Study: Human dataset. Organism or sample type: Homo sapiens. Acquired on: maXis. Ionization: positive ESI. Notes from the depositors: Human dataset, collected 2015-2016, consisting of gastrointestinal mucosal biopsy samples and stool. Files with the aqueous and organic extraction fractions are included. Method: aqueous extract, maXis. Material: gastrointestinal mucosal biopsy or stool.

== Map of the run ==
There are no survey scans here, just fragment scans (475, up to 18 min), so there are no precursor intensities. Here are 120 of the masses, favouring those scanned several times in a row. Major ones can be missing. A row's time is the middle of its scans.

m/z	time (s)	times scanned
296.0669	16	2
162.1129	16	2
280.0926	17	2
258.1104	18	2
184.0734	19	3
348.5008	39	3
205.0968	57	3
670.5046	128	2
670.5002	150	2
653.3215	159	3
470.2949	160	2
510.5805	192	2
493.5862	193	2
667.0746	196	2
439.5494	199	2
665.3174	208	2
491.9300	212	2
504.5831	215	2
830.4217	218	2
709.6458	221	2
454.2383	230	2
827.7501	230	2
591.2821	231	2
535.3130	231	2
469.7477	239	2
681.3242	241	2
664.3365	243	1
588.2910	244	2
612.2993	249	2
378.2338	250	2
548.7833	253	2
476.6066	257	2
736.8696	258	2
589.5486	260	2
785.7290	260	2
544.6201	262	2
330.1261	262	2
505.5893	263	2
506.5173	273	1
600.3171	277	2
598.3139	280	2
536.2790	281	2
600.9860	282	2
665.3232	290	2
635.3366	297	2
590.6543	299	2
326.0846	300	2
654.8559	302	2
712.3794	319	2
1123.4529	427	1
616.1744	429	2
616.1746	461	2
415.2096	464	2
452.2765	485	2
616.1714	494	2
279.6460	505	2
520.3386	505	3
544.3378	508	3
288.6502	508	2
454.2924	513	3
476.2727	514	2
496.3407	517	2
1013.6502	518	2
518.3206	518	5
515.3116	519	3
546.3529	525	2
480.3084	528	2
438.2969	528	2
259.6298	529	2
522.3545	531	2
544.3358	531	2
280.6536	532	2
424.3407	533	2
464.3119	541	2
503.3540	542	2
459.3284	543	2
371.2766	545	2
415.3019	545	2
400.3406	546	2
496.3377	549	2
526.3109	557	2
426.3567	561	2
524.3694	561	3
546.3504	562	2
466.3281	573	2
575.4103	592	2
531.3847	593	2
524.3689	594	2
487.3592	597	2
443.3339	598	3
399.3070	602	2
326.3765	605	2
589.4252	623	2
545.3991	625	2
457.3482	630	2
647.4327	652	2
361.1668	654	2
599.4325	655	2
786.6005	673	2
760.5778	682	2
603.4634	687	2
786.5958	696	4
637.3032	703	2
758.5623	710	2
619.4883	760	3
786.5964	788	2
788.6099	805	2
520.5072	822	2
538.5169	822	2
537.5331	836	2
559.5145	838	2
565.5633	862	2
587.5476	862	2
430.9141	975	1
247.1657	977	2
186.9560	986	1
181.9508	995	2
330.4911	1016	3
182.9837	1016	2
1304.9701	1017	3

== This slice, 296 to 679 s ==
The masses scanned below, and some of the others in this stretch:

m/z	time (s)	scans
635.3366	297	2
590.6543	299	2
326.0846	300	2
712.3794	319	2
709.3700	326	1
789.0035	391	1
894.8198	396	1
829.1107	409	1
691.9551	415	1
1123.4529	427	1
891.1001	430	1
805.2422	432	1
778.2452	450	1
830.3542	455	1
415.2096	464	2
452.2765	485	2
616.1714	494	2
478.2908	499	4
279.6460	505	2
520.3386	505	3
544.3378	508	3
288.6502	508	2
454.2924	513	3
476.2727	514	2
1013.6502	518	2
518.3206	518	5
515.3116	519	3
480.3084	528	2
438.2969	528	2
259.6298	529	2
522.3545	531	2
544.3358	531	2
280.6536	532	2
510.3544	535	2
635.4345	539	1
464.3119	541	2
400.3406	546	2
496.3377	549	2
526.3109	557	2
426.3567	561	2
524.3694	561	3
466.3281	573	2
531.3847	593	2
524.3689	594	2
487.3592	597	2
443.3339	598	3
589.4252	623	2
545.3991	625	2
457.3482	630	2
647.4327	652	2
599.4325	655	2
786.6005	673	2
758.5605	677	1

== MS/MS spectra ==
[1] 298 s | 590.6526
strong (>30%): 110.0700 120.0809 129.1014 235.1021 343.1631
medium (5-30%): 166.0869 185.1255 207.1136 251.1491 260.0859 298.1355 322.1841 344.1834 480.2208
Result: Fragments with one fitting formula: 120.0809 C8H10N+. Possible markers: 120.0809 (phenylalanine immonium). Formula: undetermined. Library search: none.

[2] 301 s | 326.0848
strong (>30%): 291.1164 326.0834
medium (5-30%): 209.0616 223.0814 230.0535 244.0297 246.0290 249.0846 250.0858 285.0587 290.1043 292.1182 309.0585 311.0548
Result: Likely Midazolam, Cc1ncc2n1-c1ccc(Cl)cc1C(c1ccccc1F)=NC2 (C18H13ClFN3, [M+H]+). A better scan would help confirm this.
Chance of each structure for C18H13ClFN3 [M+H]+: Midazolam, Cc1ncc2n1-c1ccc(Cl)cc1C(c1ccccc1F)=NC2 (0.72) | something else (0.28)
Peaks: 244.0297 C14H8ClFN+ loss of C4H6N2 | 285.0587 C16H11ClFN2+ loss of C2H3N | 309.0585 C18H11ClFN2+ loss of NH3 | 326.0834 precursor

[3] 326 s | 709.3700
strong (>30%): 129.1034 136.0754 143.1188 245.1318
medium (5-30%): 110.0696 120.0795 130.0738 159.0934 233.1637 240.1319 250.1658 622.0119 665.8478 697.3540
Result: Fragments with one fitting formula: 143.1188 C7H15N2O+. Formula: undetermined. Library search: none.

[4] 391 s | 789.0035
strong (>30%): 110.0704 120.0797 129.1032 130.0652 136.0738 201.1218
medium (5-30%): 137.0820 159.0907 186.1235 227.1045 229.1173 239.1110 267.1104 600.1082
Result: Fragments with one fitting formula: 130.0652 C9H8N+, 129.1032 C6H13N2O+. Possible markers: 130.0652 (indole methylene). Formula: undetermined. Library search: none.

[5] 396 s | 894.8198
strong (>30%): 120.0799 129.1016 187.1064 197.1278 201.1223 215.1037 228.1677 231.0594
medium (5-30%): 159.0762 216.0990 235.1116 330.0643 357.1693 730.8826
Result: Formula: undetermined. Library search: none.

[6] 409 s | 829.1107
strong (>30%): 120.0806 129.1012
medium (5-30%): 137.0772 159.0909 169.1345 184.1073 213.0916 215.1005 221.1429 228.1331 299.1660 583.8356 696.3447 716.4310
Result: Fragments with one fitting formula: 169.1345 C9H17N2O+, 120.0806 C8H10N+. Possible markers: 120.0806 (phenylalanine immonium). Formula: undetermined. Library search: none.

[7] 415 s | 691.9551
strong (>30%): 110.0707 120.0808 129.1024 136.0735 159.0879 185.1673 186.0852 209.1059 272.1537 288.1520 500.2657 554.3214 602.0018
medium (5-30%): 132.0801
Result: Fragments with one fitting formula: 132.0801 C9H10N+, 120.0808 C8H10N+. Possible markers: 120.0808 (phenylalanine immonium). Formula: undetermined. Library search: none.

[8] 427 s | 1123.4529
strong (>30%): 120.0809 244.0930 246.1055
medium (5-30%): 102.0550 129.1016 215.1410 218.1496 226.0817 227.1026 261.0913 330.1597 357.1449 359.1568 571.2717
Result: Fragments with one fitting formula: 120.0809 C8H10N+, 102.0550 C4H8NO2+. Possible markers: 120.0809 (phenylalanine immonium). Formula: undetermined. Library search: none.

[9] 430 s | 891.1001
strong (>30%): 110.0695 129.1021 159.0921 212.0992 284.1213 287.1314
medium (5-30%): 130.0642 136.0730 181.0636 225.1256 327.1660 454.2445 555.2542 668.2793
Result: Formula: undetermined. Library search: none.

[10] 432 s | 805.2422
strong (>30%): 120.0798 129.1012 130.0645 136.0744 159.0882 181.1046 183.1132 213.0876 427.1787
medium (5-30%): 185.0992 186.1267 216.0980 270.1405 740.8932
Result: Fragments with one fitting formula: 130.0645 C9H8N+. Possible markers: 130.0645 (indole methylene). Formula: undetermined. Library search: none.

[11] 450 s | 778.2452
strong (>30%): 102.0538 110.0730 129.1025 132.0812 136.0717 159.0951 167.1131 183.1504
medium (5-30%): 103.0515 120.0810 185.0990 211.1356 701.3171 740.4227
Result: Fragments with one fitting formula: 132.0812 C9H10N+, 120.0810 C8H10N+, 102.0538 C4H8NO2+. Possible markers: 120.0810 (phenylalanine immonium). Formula: undetermined. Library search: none.

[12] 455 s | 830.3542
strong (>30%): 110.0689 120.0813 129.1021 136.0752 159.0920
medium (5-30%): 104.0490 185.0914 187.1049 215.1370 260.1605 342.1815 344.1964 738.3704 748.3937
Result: Fragments with one fitting formula: 120.0813 C8H10N+, 104.0490 C7H6N+. Possible markers: 120.0813 (phenylalanine immonium). Formula: undetermined. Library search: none.

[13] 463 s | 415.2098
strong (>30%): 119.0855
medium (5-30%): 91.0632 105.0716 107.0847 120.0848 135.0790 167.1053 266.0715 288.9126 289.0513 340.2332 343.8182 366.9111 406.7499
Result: Ion C24H31O6+, likely [M+H]+ of C24H30O6; structure open.
Peaks: 107.0847 C8H11+ | 119.0855 C9H11+ | 135.0790 C9H11O+ | 167.1053 C10H15O2+

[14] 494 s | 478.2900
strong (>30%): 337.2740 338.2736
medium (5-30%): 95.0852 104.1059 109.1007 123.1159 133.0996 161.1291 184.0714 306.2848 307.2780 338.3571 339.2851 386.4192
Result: Ion formula probably C23H45NO7P+. Class: Glycerophospholipids.
Peaks: 95.0852 C7H11+ | 104.1059 C5H14NO+ | 109.1007 C8H13+ | 123.1159 C9H15+ | 133.0996 C10H13+ | 184.0714 C5H15NO4P+ | 337.2740 C21H37O3+

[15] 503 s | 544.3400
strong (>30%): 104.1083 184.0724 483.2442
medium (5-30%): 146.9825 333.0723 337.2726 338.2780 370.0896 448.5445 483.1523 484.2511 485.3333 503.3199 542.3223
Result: Composition C28H51NO7P+; not identified further. A better scan would help confirm this.

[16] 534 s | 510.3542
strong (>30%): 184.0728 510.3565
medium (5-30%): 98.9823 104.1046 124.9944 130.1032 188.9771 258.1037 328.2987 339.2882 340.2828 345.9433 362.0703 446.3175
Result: Ion formula probably C25H53NO7P+. Class: Glycerophospholipids.
Peaks: 184.0728 C5H15NO4P+ | 328.2987 C23H38N+ | 339.2882 C21H39O3+ | 340.2828 C20H38NO3+ | 510.3565 precursor

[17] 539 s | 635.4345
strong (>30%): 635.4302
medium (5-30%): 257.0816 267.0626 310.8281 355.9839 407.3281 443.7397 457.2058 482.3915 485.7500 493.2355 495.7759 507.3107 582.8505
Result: Ion formula probably C31H64NaO11+. This ion alone may not settle the call.

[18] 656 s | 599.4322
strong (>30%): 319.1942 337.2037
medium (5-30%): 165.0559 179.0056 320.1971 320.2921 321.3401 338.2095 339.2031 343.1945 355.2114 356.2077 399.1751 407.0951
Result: Formula: undetermined. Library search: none.

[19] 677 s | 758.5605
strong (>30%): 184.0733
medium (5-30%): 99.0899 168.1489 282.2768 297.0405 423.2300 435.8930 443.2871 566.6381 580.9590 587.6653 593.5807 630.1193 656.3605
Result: Likely the lipid PC 34:2 (C42H80NO8P, [M+H]+). A better scan would help confirm this.
Peaks: 184.0733 C5H15NO4P+ | 282.2768 C18H36NO+

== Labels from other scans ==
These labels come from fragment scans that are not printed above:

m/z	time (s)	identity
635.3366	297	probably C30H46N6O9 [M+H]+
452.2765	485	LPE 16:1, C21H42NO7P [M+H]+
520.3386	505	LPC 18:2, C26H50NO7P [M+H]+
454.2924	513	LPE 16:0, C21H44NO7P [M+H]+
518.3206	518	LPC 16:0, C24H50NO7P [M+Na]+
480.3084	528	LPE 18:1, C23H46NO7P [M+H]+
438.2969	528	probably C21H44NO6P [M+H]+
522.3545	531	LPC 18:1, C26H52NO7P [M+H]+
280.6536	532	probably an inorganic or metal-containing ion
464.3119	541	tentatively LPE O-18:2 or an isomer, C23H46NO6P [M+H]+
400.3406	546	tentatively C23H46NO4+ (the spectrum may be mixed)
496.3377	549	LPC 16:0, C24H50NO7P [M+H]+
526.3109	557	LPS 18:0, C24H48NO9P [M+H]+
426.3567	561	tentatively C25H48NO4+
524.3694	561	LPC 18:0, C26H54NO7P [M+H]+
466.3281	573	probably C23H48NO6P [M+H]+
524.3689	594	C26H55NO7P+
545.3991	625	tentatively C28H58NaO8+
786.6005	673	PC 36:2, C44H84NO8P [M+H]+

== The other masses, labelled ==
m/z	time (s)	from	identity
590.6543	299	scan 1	not assigned
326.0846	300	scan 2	likely Midazolam, C18H13ClFN3 [M+H]+
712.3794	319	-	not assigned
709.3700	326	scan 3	not assigned
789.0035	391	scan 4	not assigned
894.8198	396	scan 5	not assigned
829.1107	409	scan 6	not assigned
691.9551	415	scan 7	not assigned
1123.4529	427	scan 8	not assigned
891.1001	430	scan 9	not assigned
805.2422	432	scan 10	not assigned
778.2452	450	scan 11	not assigned
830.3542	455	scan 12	not assigned
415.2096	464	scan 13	probably C24H30O6 [M+H]+
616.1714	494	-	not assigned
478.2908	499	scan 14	tentatively C23H45NO7P+
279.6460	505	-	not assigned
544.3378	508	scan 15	probably C28H51NO7P+
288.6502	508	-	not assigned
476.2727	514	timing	probably [M+Na]+ of the molecule that gives 454.2924 (LPE 16:0)
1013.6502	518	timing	probably [2M+Na]+ of the molecule that gives 518.3206 (LPC 16:0)
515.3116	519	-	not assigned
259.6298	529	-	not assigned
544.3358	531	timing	probably [M+Na]+ of the molecule that gives 522.3545 (LPC 18:1)
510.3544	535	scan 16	tentatively C25H53NO7P+
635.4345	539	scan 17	tentatively C31H64NaO11+
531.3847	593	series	likely an ethoxylated polymer, in a series 44.026 Da apart in neutral mass
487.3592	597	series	likely an ethoxylated polymer, in a series 44.026 Da apart in neutral mass
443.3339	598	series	likely an ethoxylated polymer, in a series 44.026 Da apart in neutral mass
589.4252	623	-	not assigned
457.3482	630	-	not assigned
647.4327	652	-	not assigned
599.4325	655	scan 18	not assigned
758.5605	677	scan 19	likely PC 34:2, C42H80NO8P [M+H]+

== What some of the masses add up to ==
- At 513 s, 2 masses probably come from one molecule, LPE 16:0 (C21H44NO7P): 454.2924 [M+H]+ and 476.2727 [M+Na]+.
- At 518 s, 2 masses probably come from one molecule, LPC 16:0 (C24H50NO7P): 518.3206 [M+Na]+ and 1013.6502 [2M+Na]+.
- At 531 s, 2 masses probably come from one molecule, LPC 18:1 (C26H52NO7P): 522.3545 [M+H]+ and 544.3358 [M+Na]+.